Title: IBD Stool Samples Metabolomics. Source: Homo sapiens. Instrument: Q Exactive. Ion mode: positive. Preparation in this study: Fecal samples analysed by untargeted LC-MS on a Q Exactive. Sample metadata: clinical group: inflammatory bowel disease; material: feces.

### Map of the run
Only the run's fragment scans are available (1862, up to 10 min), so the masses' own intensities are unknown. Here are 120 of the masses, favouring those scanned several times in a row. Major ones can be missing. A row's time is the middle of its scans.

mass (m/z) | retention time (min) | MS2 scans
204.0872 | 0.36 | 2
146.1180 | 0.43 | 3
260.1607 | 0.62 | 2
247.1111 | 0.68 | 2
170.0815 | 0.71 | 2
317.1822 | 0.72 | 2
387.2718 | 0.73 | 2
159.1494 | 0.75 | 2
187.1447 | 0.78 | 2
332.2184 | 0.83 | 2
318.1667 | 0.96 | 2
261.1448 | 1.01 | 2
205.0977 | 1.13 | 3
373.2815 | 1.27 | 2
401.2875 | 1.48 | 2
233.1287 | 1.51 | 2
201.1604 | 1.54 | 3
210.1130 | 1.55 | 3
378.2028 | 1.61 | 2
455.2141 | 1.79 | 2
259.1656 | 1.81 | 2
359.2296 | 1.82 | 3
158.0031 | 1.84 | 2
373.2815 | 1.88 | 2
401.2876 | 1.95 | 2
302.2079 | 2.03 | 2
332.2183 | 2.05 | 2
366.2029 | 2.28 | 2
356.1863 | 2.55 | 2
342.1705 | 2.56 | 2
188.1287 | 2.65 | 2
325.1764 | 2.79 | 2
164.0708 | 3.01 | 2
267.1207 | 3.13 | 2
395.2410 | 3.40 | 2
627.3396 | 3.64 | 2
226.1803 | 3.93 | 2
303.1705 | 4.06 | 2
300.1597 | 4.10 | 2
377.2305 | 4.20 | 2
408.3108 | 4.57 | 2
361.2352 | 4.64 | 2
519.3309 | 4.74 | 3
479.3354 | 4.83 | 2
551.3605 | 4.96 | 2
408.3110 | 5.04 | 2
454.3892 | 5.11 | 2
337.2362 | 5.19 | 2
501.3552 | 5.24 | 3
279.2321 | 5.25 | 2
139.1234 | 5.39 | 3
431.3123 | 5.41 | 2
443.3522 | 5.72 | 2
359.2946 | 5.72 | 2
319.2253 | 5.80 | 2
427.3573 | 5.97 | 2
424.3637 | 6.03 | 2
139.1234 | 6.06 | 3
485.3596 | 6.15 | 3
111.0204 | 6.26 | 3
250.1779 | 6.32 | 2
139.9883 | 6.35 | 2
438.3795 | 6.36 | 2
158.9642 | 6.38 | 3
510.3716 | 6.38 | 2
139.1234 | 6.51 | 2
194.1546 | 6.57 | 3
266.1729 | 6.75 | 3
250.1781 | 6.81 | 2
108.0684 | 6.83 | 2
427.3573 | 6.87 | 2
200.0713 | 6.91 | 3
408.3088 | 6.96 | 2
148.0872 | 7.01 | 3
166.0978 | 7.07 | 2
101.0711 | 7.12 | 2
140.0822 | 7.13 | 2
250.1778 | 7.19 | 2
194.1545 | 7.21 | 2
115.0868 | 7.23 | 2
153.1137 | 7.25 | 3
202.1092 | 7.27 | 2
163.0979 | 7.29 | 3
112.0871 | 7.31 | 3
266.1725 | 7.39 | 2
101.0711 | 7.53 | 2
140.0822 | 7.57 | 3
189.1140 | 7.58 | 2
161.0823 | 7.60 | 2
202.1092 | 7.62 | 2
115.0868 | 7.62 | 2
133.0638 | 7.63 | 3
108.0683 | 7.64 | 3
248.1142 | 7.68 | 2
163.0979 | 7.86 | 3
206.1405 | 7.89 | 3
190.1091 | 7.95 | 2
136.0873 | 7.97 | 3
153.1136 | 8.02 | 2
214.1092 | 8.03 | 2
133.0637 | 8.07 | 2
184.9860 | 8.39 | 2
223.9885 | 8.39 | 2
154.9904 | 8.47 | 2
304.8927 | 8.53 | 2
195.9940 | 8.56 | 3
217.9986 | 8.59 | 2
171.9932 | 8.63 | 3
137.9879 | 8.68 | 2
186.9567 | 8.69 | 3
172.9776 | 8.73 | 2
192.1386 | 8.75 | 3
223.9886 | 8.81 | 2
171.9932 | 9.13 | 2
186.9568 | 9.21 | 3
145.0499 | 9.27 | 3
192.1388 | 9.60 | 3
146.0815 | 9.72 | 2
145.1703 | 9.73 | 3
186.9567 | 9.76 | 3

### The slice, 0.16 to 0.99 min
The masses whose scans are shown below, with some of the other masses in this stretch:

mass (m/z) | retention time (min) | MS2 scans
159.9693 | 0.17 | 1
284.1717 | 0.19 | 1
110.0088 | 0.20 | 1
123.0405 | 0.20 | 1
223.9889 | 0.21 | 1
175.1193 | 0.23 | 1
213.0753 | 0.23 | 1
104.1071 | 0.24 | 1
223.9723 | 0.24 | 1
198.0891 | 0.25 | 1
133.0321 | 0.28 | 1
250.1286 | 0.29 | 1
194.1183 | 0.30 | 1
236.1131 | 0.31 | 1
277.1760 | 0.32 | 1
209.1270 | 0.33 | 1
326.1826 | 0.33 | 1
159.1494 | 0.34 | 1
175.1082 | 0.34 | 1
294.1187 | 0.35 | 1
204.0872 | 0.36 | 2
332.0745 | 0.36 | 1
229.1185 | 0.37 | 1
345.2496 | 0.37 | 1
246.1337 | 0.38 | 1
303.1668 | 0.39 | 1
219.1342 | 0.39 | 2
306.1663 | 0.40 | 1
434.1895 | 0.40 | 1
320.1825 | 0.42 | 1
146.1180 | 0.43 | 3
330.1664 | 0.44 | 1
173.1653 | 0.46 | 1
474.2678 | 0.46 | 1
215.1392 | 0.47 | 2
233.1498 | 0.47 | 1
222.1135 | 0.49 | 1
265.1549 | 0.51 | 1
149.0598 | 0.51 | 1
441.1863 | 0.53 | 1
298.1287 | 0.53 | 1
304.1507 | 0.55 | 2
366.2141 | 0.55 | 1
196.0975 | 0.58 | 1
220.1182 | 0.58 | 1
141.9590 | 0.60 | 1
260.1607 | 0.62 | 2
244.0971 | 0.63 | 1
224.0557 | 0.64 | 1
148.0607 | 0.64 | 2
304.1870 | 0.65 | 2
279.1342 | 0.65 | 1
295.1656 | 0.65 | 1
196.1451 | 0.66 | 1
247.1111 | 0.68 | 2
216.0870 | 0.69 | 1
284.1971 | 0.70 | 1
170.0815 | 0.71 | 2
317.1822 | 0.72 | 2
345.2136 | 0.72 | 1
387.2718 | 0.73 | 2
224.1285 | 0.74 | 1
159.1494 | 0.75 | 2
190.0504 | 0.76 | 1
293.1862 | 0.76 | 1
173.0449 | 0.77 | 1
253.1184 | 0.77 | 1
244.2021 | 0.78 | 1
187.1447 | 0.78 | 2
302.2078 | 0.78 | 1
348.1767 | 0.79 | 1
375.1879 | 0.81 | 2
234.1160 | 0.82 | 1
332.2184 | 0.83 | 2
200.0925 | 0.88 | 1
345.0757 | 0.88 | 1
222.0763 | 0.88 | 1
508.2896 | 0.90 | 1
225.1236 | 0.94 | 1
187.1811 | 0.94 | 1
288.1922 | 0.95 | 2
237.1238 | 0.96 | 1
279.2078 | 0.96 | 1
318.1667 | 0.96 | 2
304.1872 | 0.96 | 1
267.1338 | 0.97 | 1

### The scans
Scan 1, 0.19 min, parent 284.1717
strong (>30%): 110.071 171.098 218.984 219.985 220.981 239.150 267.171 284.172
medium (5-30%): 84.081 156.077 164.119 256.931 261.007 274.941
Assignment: Tentative composition C12H22N5O3+. The call may need more than this one scan.

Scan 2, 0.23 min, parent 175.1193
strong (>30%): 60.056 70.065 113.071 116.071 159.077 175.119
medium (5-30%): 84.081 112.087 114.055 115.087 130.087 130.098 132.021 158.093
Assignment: [M+H]+ of C6H14N4O2. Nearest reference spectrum Arginine, N=C(N)NCCCC(N)C(=O)O; the fit is partial, so an isomer is as likely. (Organic acids and derivatives > Carboxylic acids and derivatives).
Peak assignments:
- m/z 175.119 C6H15N4O2+ (precursor)
- m/z 158.093 C6H12N3O2+
- m/z 130.098 C5H12N3O+
- m/z 116.071 C5H10NO2+
- m/z 115.087 C5H11N2O+
- m/z 113.071 C5H9N2O+
- m/z 112.087 C5H10N3+
- m/z 70.065 C4H8N+

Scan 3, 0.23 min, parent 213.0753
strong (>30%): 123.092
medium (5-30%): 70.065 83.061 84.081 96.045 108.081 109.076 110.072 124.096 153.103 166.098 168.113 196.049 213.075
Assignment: Comes out with scan 2, and together they fit one molecule, C6H14N4O2, as [M+H]+ there and [M+K]+ here. So this ion is probably C6H14KN4O2+.

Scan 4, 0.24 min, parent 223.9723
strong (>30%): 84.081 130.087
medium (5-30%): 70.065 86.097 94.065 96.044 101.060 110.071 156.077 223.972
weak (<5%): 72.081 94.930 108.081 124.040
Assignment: No confident formula. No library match.

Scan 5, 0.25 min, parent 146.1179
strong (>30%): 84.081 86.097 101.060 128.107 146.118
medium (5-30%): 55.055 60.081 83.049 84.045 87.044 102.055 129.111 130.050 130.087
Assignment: Ion formula C7H16NO2+; adduct and structure open.
Peak assignments:
- m/z 146.118 C7H16NO2+ (precursor)
- m/z 130.087 C6H12NO2+
- m/z 128.107 C7H14NO+
- m/z 102.055 C4H8NO2+
- m/z 101.060 C5H9O2+
- m/z 87.044 C4H7O2+
- m/z 86.097 C5H12N+
- m/z 84.081 C5H10N+
- m/z 84.045 C4H6NO+
- m/z 83.049 C5H7O+
- m/z 60.081 C3H10N+
- m/z 55.055 C4H7+

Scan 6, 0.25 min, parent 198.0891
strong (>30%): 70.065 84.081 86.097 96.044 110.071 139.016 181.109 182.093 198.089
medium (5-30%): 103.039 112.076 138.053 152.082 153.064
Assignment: Ion formula C8H17KNO2+; adduct and structure open. Another ion of the same compound would help confirm this.

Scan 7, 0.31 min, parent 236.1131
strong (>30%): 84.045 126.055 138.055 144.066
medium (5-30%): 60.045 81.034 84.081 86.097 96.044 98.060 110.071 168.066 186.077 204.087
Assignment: [M+H]+ of C9H17NO6; probably Methyl 2-acetamido-2-deoxy-glucopyranoside, COC1OC(CO)C(O)C(O)C1NC(C)=O or a near isomer. Class: Organooxygen compounds.
Ranked candidates for C9H17NO6 [M+H]+:
- Methyl 2-acetamido-2-deoxy-glucopyranoside, COC1OC(CO)C(O)C(O)C1NC(C)=O (0.29)
- COC1OC(CO)C(O)C(NC(C)=O)C1O (0.04)
- COC1OC(C(O)CO)C(O)C1NC(C)=O (0.03)
- other (0.64)
Peak assignments:
- m/z 204.087 C8H14NO5+
- m/z 186.077 C8H12NO4+
- m/z 168.066 C8H10NO3+
- m/z 144.066 C6H10NO3+
- m/z 138.055 C7H8NO2+
- m/z 126.055 C6H8NO2+
- m/z 98.060 C5H8NO+
- m/z 96.044 C5H6NO+
- m/z 86.097 C5H12N+
- m/z 84.081 C5H10N+
- m/z 84.045 C4H6NO+
- m/z 81.034 C5H5O+
- m/z 60.045 C2H6NO+

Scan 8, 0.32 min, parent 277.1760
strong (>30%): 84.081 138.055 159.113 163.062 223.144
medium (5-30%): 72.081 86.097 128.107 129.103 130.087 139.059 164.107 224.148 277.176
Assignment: Likely formula C12H24N2O5 ([M+H]+, ion C12H25N2O5+). A better scan would help confirm this.
Ranked candidates for C12H24N2O5 [M+H]+:
- CC(=O)NCCCCCNCC(=O)C(O)C(O)CO (in silico) (0.10)
- other (0.90)
Peak assignments:
- m/z 277.176 C12H25N2O5+ (precursor)
- m/z 223.144 C12H19N2O2+
- m/z 164.107 C10H14NO+
- m/z 159.113 C7H15N2O2+
- m/z 138.055 C7H8NO2+
- m/z 130.087 C6H12NO2+
- m/z 129.103 C6H13N2O+
- m/z 128.107 C7H14NO+
- m/z 86.097 C5H12N+
- m/z 84.081 C5H10N+
- m/z 72.081 C4H10N+

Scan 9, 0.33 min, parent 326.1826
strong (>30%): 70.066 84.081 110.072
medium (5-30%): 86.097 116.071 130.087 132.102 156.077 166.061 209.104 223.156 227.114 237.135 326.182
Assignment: Likely formula C14H23N5O4 ([M+H]+, ion C14H24N5O4+).
Ranked candidates for C14H23N5O4 [M+H]+:
- CC(NC(=O)C(N)Cc1cnc[nH]1)C(=O)NC(C(=O)O)C(C)C (0.22)
- CCC(C)C(NC(=O)C(N)Cc1cnc[nH]1)C(=O)NCC(=O)O (0.06)
- CC(NC(=O)C(NC(=O)C(N)Cc1cnc[nH]1)C(C)C)C(=O)O (0.05)
- CC(C)CC(NC(=O)C(N)Cc1cnc[nH]1)C(=O)NCC(=O)O (0.04)
- other (0.63)
Peak assignments:
- m/z 326.182 C14H24N5O4+ (precursor)
- m/z 237.135 C11H17N4O2+
- m/z 227.114 C9H15N4O3+
- m/z 223.156 C11H19N4O+
- m/z 209.104 C9H13N4O2+
- m/z 166.061 C7H8N3O2+
- m/z 156.077 C6H10N3O2+
- m/z 132.102 C6H14NO2+
- m/z 130.087 C6H12NO2+
- m/z 116.071 C5H10NO2+
- m/z 110.072 C5H8N3+
- m/z 86.097 C5H12N+
- m/z 84.081 C5H10N+
- m/z 70.066 C4H8N+

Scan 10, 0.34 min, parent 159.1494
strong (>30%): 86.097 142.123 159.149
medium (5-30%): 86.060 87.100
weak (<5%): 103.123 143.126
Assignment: Neutral formula C8H18N2O ([M+H]+); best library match C3:0 Cadaverine, SMILES C(C)C(=O)NCCCCCN.
Peak assignments:
- m/z 159.149 C8H19N2O+ (precursor)
- m/z 142.123 C8H16NO+
- m/z 103.123 C5H15N2+ (piece *NCCCCCN)
- m/z 86.097 C5H12N+ (piece *CCCCCN)
- m/z 86.060 C4H8NO+ (piece *CNC(=O)CC)

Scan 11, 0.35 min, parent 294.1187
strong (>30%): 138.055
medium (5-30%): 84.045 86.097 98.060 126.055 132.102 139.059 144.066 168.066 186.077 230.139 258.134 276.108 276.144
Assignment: Tentatively N-Acetylmuramic Acid, CC(=O)NC1C(O)OC(CO)C(O)C1OC(C)C(=O)O (C11H19NO8, [M+H]+). Class: Organooxygen compounds.
Ranked candidates for C11H19NO8 [M+H]+:
- N-Acetylmuramic Acid, CC(=O)NC1C(O)OC(CO)C(O)C1OC(C)C(=O)O (0.69)
- other (0.31)
Peak assignments:
- m/z 276.108 C11H18NO7+
- m/z 186.077 C8H12NO4+
- m/z 168.066 C8H10NO3+
- m/z 144.066 C6H10NO3+
- m/z 138.055 C7H8NO2+
- m/z 132.102 C6H14NO2+
- m/z 126.055 C6H8NO2+
- m/z 98.060 C5H8NO+
- m/z 86.097 C5H12N+
- m/z 84.045 C4H6NO+

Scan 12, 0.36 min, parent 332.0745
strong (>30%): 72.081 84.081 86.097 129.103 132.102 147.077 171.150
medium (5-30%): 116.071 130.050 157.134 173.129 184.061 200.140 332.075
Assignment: Comes out with scan 11, and together they fit one molecule, C11H19NO8, as [M+H]+ there and [M+K]+ here. Tentatively N-Acetylmuramic Acid, CC(=O)NC1C(O)OC(CO)C(O)C1OC(C)C(=O)O (C11H19NO8, [M+K]+). Class: Organooxygen compounds. Another ion of the same compound would help confirm this.
Peak assignments:
- m/z 332.075 C11H19KNO8+ (precursor)
- m/z 184.061 C8H10NO4+
- m/z 132.102 C6H14NO2+
- m/z 130.050 C5H8NO3+
- m/z 116.071 C5H10NO2+
- m/z 86.097 C5H12N+
- m/z 84.081 C5H10N+
- m/z 72.081 C4H10N+

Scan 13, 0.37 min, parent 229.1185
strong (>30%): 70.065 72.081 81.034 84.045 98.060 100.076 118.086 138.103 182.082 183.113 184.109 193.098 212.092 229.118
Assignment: Likely formula C10H16N2O4 ([M+H]+, ion C10H17N2O4+). Class: Carboxylic acids and derivatives.
Peak assignments:
- m/z 229.118 C10H17N2O4+ (precursor)
- m/z 212.092 C10H14NO4+
- m/z 193.098 C10H13N2O2+
- m/z 183.113 C9H15N2O2+
- m/z 182.082 C9H12NO3+
- m/z 118.086 C5H12NO2+
- m/z 100.076 C5H10NO+
- m/z 98.060 C5H8NO+
- m/z 84.045 C4H6NO+
- m/z 81.034 C5H5O+
- m/z 72.081 C4H10N+
- m/z 70.065 C4H8N+

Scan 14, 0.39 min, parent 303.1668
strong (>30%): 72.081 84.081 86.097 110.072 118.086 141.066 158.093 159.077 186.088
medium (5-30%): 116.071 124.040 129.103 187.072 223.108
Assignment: Tentatively Asn-Ala-Val, CC(NC(=O)C(N)CC(N)=O)C(=O)NC(C(=O)O)C(C)C or a related isomer (C12H22N4O5, [M+H]+).
Peak assignments:
- m/z 223.108 C11H15N2O3+
- m/z 187.072 C7H11N2O4+
- m/z 186.088 C7H12N3O3+
- m/z 159.077 C6H11N2O3+
- m/z 158.093 C6H12N3O2+
- m/z 141.066 C6H9N2O2+
- m/z 129.103 C6H13N2O+
- m/z 124.040 C6H6NO2+
- m/z 118.086 C5H12NO2+
- m/z 116.071 C5H10NO2+
- m/z 110.072 C5H8N3+
- m/z 86.097 C5H12N+
- m/z 84.081 C5H10N+
- m/z 72.081 C4H10N+

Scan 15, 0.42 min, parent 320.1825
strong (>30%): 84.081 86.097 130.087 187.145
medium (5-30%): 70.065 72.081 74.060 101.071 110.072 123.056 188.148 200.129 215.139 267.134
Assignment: Likely formula C13H25N3O6 ([M+H]+, ion C13H26N3O6+).
Peak assignments:
- m/z 267.134 C13H19N2O4+
- m/z 215.139 C10H19N2O3+
- m/z 200.129 C10H18NO3+
- m/z 187.145 C9H19N2O2+
- m/z 130.087 C6H12NO2+
- m/z 123.056 C6H7N2O+
- m/z 110.072 C5H8N3+
- m/z 101.071 C4H9N2O+
- m/z 86.097 C5H12N+
- m/z 84.081 C5H10N+
- m/z 74.060 C3H8NO+
- m/z 72.081 C4H10N+
- m/z 70.065 C4H8N+

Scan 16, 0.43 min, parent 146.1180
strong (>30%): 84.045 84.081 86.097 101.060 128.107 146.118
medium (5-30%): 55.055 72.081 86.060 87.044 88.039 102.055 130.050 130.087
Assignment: Ion formula C7H16NO2+; adduct and structure open.
Peak assignments:
- m/z 146.118 C7H16NO2+ (precursor)
- m/z 130.087 C6H12NO2+
- m/z 128.107 C7H14NO+
- m/z 102.055 C4H8NO2+
- m/z 101.060 C5H9O2+
- m/z 88.039 C3H6NO2+
- m/z 87.044 C4H7O2+
- m/z 86.097 C5H12N+
- m/z 86.060 C4H8NO+
- m/z 84.081 C5H10N+
- m/z 84.045 C4H6NO+
- m/z 72.081 C4H10N+
- m/z 55.055 C4H7+

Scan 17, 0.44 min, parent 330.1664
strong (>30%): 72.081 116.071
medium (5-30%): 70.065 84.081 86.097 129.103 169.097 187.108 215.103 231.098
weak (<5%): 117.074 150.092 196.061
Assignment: [M+H]+ of C14H23N3O6; probably Val-Asp-Pro, CC(C)C(N)C(=O)NC(CC(=O)O)C(=O)N1CCCC1C(=O)O or a near isomer. Class: Carboxylic acids and derivatives.
Peak assignments:
- m/z 231.098 C9H15N2O5+
- m/z 215.103 C9H15N2O4+
- m/z 196.061 C9H10NO4+
- m/z 187.108 C8H15N2O3+
- m/z 169.097 C8H13N2O2+
- m/z 150.092 C9H12NO+
- m/z 129.103 C6H13N2O+
- m/z 116.071 C5H10NO2+
- m/z 86.097 C5H12N+
- m/z 84.081 C5H10N+
- m/z 72.081 C4H10N+
- m/z 70.065 C4H8N+

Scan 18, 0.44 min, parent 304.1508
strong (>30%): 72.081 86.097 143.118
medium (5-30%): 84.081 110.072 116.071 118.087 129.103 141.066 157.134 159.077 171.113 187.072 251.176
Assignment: Likely formula C12H21N3O6 ([M+H]+, ion C12H22N3O6+).
Ranked candidates for C12H21N3O6 [M+H]+:
- Gly-Ile-Asp, CCC(C)C(NC(=O)CN)C(=O)NC(CC(=O)O)C(=O)O (0.09)
- Gly-Leu-Asp, CC(C)CC(NC(=O)CN)C(=O)NC(CC(=O)O)C(=O)O (0.04)
- other (0.87)
Peak assignments:
- m/z 187.072 C7H11N2O4+
- m/z 171.113 C8H15N2O2+
- m/z 159.077 C6H11N2O3+
- m/z 157.134 C8H17N2O+
- m/z 143.118 C7H15N2O+
- m/z 141.066 C6H9N2O2+
- m/z 129.103 C6H13N2O+
- m/z 118.087 C5H12NO2+
- m/z 116.071 C5H10NO2+
- m/z 110.072 C5H8N3+
- m/z 86.097 C5H12N+
- m/z 84.081 C5H10N+
- m/z 72.081 C4H10N+

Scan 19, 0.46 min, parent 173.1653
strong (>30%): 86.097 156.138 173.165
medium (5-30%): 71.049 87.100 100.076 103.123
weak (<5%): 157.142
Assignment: Likely formula C9H20N2O ([M+H]+, ion C9H21N2O+). Class: Carboximidic acids and derivatives.
Ranked candidates for C9H20N2O [M+H]+:
- N-(5-aminopentyl)butanamide, CCCC(=O)NCCCCCN (in silico) (0.11)
- N-(5-aminopentyl)-2-methylpropanamide, CC(C)C(=O)NCCCCCN (0.05)
- other (0.84)
Peak assignments:
- m/z 173.165 C9H21N2O+ (precursor)
- m/z 156.138 C9H18NO+
- m/z 103.123 C5H15N2+
- m/z 100.076 C5H10NO+
- m/z 86.097 C5H12N+
- m/z 71.049 C4H7O+

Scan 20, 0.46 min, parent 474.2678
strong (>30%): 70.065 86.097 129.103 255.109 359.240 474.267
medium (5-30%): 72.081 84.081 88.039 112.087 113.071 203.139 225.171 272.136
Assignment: Small ions: 129.103 C6H13N2O+, 113.071 C5H9N2O+, 112.087 C5H10N3+, 88.039 C3H6NO2+, 86.097 C5H12N+, 84.081 C5H10N+, 72.081 C4H10N+, 70.065 C4H8N+. Commonly read as 86.097 (leucine or isoleucine immonium), 84.081 (lysine or pipecolate immonium), 70.065 (proline immonium), though other structures fit. No confident formula. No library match.

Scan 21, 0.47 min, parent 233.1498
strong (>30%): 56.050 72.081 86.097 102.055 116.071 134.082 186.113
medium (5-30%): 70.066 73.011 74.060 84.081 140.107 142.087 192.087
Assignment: Ion formula C10H21N2O4+; adduct and structure open. Class: Carboxylic acids and derivatives.
Peak assignments:
- m/z 186.113 C9H16NO3+
- m/z 142.087 C7H12NO2+
- m/z 140.107 C8H14NO+
- m/z 134.082 C5H12NO3+
- m/z 116.071 C5H10NO2+
- m/z 102.055 C4H8NO2+
- m/z 86.097 C5H12N+
- m/z 84.081 C5H10N+
- m/z 74.060 C3H8NO+
- m/z 72.081 C4H10N+
- m/z 70.066 C4H8N+
- m/z 56.050 C3H6N+

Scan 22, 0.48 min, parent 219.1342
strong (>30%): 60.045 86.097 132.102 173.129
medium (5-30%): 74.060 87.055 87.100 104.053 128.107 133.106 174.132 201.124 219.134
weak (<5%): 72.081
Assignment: Serylleucine, C9H18N2O4, [M+H]+, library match (level 2). SMILES CC(C)CC(NC(=O)C(N)CO)C(=O)O The spectrum does not separate it from Ser-Ile (CCC(C)C(NC(=O)C(N)CO)C(=O)O). Belongs to Carboxylic acids and derivatives.
Peak assignments:
- m/z 219.134 C9H19N2O4+ (precursor)
- m/z 201.124 C9H17N2O3+
- m/z 173.129 C8H17N2O2+
- m/z 132.102 C6H14NO2+
- m/z 128.107 C7H14NO+
- m/z 87.055 C3H7N2O+
- m/z 86.097 C5H12N+
- m/z 74.060 C3H8NO+
- m/z 72.081 C4H10N+
- m/z 60.045 C2H6NO+

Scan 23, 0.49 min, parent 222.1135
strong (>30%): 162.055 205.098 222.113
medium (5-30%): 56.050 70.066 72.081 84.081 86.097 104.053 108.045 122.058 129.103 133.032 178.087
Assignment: Ion formula C12H16NO3+; adduct and structure open.
Peak assignments:
- m/z 222.113 C12H16NO3+ (precursor)
- m/z 178.087 C10H12NO2+
- m/z 162.055 C9H8NO2+
- m/z 108.045 C6H6NO+
- m/z 86.097 C5H12N+
- m/z 84.081 C5H10N+
- m/z 72.081 C4H10N+
- m/z 70.066 C4H8N+
- m/z 56.050 C3H6N+

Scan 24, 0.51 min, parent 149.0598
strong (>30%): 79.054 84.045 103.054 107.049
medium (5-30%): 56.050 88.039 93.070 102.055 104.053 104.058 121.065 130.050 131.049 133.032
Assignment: Ion formula C9H9O2+; adduct and structure open. May be an in-source fragment.
Peak assignments:
- m/z 131.049 C9H7O+
- m/z 121.065 C8H9O+
- m/z 107.049 C7H7O+
- m/z 103.054 C8H7+
- m/z 93.070 C7H9+
- m/z 79.054 C6H7+

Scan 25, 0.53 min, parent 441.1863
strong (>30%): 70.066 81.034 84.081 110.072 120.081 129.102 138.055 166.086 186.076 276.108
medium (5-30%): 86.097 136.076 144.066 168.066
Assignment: Likely formula C20H28N2O9 ([M+H]+, ion C20H29N2O9+).
Ranked candidates for C20H28N2O9 [M+H]+:
- CC(=O)NC1C(O)OC(CO)C(O)C1OC(C)C(=O)NC(Cc1ccccc1)C(=O)O (in silico) (0.12)
- other (0.88)
Peak assignments:
- m/z 276.108 C11H18NO7+
- m/z 186.076 C8H12NO4+
- m/z 168.066 C8H10NO3+
- m/z 166.086 C9H12NO2+
- m/z 144.066 C6H10NO3+
- m/z 138.055 C7H8NO2+
- m/z 136.076 C8H10NO+
- m/z 129.102 C6H13N2O+
- m/z 120.081 C8H10N+
- m/z 86.097 C5H12N+
- m/z 84.081 C5H10N+
- m/z 81.034 C5H5O+
- m/z 70.066 C4H8N+

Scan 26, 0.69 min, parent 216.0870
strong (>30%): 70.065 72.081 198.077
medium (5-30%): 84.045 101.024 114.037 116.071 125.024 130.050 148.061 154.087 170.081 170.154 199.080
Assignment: Likely Succinyl-L-proline, O=C(O)CCC(=O)N1CCCC1C(=O)O (C9H13NO5, [M+H]+). Class: Carboxylic acids and derivatives.
Ranked candidates for C9H13NO5 [M+H]+:
- Succinyl-L-proline, O=C(O)CCC(=O)N1CCCC1C(=O)O (0.83)
- other (0.17)
Peak assignments:
- m/z 198.077 C9H12NO4+
- m/z 170.081 C8H12NO3+
- m/z 154.087 C8H12NO2+
- m/z 148.061 C5H10NO4+
- m/z 130.050 C5H8NO3+
- m/z 125.024 C6H5O3+
- m/z 116.071 C5H10NO2+ (piece *N1CCCC1C(=O)O)
- m/z 101.024 C4H5O3+ (piece *C(=O)CCC(=O)O)
- m/z 84.045 C4H6NO+
- m/z 72.081 C4H10N+
- m/z 70.065 C4H8N+ pyrrolinium (proline/pyrrolidine immonium)

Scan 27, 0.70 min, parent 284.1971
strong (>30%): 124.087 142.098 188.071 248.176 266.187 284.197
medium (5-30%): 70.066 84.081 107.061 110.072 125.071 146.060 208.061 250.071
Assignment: Likely formula C14H25N3O3 ([M+H]+, ion C14H26N3O3+).
Peak assignments:
- m/z 284.197 C14H26N3O3+ (precursor)
- m/z 266.187 C14H24N3O2+
- m/z 248.176 C14H22N3O+
- m/z 146.060 C9H8NO+
- m/z 142.098 C6H12N3O+
- m/z 125.071 C6H9N2O+
- m/z 124.087 C6H10N3+
- m/z 110.072 C5H8N3+
- m/z 107.061 C6H7N2+
- m/z 84.081 C5H10N+
- m/z 70.066 C4H8N+

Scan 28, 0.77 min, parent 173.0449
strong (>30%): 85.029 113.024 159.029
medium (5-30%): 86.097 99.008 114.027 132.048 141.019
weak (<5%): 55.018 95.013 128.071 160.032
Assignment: Likely formula C7H8O5 ([M+H]+, ion C7H9O5+).
Ranked candidates for C7H8O5 [M+H]+:
- methyl 2,6-dioxooxane-4-carboxylate, COC(=O)C1CC(=O)OC(=O)C1 (0.19)
- methyl 2-(2,5-dioxooxolan-3-yl)acetate, COC(=O)CC1CC(=O)OC1=O (0.04)
- COC(=O)C1CCC(=O)OC1=O (in silico) (0.03)
- other (0.74)
Peak assignments:
- m/z 159.029 C6H7O5+
- m/z 141.019 C6H5O4+
- m/z 113.024 C5H5O3+
- m/z 99.008 C4H3O3+
- m/z 95.013 C5H3O2+
- m/z 85.029 C4H5O2+
- m/z 55.018 C3H3O+

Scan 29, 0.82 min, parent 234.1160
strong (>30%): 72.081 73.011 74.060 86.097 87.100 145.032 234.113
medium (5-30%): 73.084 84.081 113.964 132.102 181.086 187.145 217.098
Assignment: Formula candidates: C10H20NO3S+ 0.82. If right, neutral C10H19NO3S, [M+H]+. Under C10H20NO3S+: assigned product ions: 145.032 C6H9O2S+, 132.102 C6H14NO2+, 86.097 C5H12N+, 84.081 C5H10N+, 74.060 C3H8NO+, 73.011 C3H5S+, 72.081 C4H10N+. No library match.

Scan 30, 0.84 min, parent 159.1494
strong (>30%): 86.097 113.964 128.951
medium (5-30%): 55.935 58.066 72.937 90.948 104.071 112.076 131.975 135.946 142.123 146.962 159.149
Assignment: Likely C3:0 Cadaverine, CCC(=O)NCCCCCN (C8H18N2O, [M+H]+). Some main peaks are unassigned, so the spectrum may be mixed.

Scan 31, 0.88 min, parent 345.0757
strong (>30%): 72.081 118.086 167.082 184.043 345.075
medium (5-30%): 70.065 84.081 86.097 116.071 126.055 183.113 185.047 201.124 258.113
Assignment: Formula candidates: C13H17N2O7S+ 0.89. If right, neutral C13H16N2O7S, [M+H]+. Under C13H17N2O7S+: assigned ions: 184.043 C8H10NO2S+, 183.113 C9H15N2O2+, 167.082 C8H11N2O2+, 126.055 C6H8NO2+, 118.086 C5H12NO2+, 116.071 C5H10NO2+, 86.097 C5H12N+, 84.081 C5H10N+, 72.081 C4H10N+, 70.065 C4H8N+. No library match.

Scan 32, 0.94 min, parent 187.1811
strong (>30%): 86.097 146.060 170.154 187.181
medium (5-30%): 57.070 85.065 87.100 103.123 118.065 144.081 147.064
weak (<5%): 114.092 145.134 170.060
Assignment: Likely formula C10H22N2O ([M+H]+, ion C10H23N2O+). Class: Carboximidic acids and derivatives.
Ranked candidates for C10H22N2O [M+H]+:
- C5:0 Cadaverine, CCCCC(=O)NCCCCCN (in silico) (0.08)
- N-(5-aminopentyl)-3-methylbutanamide, CC(C)CC(=O)NCCCCCN (in silico) (0.04)
- other (0.88)
Peak assignments:
- m/z 187.181 C10H23N2O+ (precursor)
- m/z 170.154 C10H20NO+
- m/z 145.134 C7H17N2O+
- m/z 114.092 C6H12NO+
- m/z 103.123 C5H15N2+
- m/z 86.097 C5H12N+
- m/z 85.065 C5H9O+
- m/z 57.070 C4H9+

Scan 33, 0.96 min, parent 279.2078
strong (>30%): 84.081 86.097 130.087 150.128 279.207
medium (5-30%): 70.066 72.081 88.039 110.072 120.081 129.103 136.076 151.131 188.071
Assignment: Tentative composition C16H27N2O2+.
Peak assignments:
- m/z 279.207 C16H27N2O2+ (precursor)
- m/z 150.128 C10H16N+
- m/z 136.076 C8H10NO+
- m/z 130.087 C6H12NO2+
- m/z 129.103 C6H13N2O+
- m/z 120.081 C8H10N+
- m/z 88.039 C3H6NO2+
- m/z 86.097 C5H12N+
- m/z 84.081 C5H10N+
- m/z 72.081 C4H10N+
- m/z 70.066 C4H8N+

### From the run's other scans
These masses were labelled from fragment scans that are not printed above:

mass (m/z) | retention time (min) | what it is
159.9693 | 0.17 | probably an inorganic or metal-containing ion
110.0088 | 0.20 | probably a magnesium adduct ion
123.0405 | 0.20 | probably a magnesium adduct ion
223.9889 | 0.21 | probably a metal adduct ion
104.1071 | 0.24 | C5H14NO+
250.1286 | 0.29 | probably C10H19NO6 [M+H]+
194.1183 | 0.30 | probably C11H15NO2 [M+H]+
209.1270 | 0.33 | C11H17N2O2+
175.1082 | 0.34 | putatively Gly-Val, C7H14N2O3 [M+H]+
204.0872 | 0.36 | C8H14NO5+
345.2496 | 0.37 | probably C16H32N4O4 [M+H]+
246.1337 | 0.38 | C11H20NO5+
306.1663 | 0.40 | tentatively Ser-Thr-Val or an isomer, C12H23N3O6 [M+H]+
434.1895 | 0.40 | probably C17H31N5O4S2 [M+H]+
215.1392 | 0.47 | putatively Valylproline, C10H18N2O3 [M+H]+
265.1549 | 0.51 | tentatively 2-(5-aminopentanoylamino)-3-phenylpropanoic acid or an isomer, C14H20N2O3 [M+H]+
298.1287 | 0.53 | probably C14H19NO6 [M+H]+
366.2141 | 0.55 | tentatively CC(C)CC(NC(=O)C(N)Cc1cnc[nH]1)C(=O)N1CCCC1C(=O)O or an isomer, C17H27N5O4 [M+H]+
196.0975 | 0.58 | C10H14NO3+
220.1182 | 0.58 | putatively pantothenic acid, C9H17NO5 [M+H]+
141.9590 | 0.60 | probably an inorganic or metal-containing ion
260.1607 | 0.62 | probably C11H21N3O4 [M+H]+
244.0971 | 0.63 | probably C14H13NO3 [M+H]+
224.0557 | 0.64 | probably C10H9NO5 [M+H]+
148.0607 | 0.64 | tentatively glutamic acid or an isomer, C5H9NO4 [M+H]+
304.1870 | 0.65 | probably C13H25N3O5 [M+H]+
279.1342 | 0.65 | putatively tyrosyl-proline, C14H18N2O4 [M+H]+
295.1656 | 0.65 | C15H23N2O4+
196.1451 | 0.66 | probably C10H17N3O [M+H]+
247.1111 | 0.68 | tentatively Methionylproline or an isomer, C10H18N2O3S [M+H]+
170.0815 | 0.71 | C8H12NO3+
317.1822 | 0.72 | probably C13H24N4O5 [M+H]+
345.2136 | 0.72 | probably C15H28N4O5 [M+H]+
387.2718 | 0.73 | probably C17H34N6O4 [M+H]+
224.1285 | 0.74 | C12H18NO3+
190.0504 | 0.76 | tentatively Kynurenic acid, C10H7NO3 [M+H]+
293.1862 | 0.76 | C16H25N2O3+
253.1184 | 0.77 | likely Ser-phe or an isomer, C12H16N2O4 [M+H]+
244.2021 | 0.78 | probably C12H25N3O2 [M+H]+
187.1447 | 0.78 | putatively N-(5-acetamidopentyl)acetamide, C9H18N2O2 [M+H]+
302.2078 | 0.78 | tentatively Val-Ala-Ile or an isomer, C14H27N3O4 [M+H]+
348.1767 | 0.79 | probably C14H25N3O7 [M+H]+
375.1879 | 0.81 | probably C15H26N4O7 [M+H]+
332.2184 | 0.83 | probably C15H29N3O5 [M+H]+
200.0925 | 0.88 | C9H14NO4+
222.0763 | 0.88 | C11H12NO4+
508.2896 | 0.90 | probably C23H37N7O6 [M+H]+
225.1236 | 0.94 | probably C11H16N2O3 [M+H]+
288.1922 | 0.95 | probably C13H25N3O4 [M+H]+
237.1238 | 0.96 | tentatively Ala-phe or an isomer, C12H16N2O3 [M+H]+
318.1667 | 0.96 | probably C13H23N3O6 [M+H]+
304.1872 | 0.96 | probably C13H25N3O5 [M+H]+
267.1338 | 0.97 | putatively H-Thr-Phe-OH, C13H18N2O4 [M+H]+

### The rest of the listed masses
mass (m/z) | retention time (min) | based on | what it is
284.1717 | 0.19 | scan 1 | tentatively C12H22N5O3+
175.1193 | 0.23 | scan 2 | tentatively Arginine or an isomer, C6H14N4O2 [M+H]+
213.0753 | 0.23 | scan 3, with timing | probably [M+K]+ of the molecule that gives 175.1193 (tentatively Arginine or an isomer)
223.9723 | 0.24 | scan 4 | not assigned
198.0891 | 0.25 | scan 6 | probably C8H17KNO2+
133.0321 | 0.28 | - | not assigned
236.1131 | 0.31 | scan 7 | likely Methyl 2-acetamido-2-deoxy-glucopyranoside or an isomer, C9H17NO6 [M+H]+
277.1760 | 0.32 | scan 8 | probably C12H24N2O5 [M+H]+
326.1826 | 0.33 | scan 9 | probably C14H23N5O4 [M+H]+
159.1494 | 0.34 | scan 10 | putatively C3:0 Cadaverine, C8H18N2O [M+H]+
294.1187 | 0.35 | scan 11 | tentatively N-Acetylmuramic Acid, C11H19NO8 [M+H]+
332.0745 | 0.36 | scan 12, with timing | probably [M+K]+ of the molecule that gives 294.1187 (tentatively N-Acetylmuramic Acid)
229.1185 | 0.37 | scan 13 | probably C10H16N2O4 [M+H]+
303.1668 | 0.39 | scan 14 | tentatively Asn-Ala-Val or an isomer, C12H22N4O5 [M+H]+
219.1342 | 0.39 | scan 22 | putatively Serylleucine or an isomer, C9H18N2O4 [M+H]+
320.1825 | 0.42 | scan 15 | probably C13H25N3O6 [M+H]+
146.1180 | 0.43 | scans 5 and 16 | C7H16NO2+
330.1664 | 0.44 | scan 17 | likely Val-Asp-Pro or an isomer, C14H23N3O6 [M+H]+
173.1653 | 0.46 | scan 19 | probably C9H20N2O [M+H]+
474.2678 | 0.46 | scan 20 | not assigned
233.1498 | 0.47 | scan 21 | C10H21N2O4+
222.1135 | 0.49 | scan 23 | C12H16NO3+
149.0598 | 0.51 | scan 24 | C9H9O2+
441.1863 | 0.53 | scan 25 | probably C20H28N2O9 [M+H]+
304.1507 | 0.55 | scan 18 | probably C12H21N3O6 [M+H]+
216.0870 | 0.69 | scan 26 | likely Succinyl-L-proline, C9H13NO5 [M+H]+
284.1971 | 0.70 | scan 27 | probably C14H25N3O3 [M+H]+
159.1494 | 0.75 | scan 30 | likely C3:0 Cadaverine, C8H18N2O [M+H]+ (the spectrum may be mixed)
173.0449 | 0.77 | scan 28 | probably C7H8O5 [M+H]+
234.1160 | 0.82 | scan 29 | not assigned
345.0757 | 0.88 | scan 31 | not assigned
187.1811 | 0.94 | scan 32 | probably C10H22N2O [M+H]+
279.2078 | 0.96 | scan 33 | tentatively C16H27N2O2+

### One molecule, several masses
- At 0.23 min, 2 masses probably come from one molecule, tentatively Arginine or an isomer (C6H14N4O2): 175.1193 [M+H]+ and 213.0753 [M+K]+.
- At 0.35 min, 2 masses probably come from one molecule, tentatively N-Acetylmuramic Acid (C11H19NO8): 294.1187 [M+H]+ and 332.0745 [M+K]+.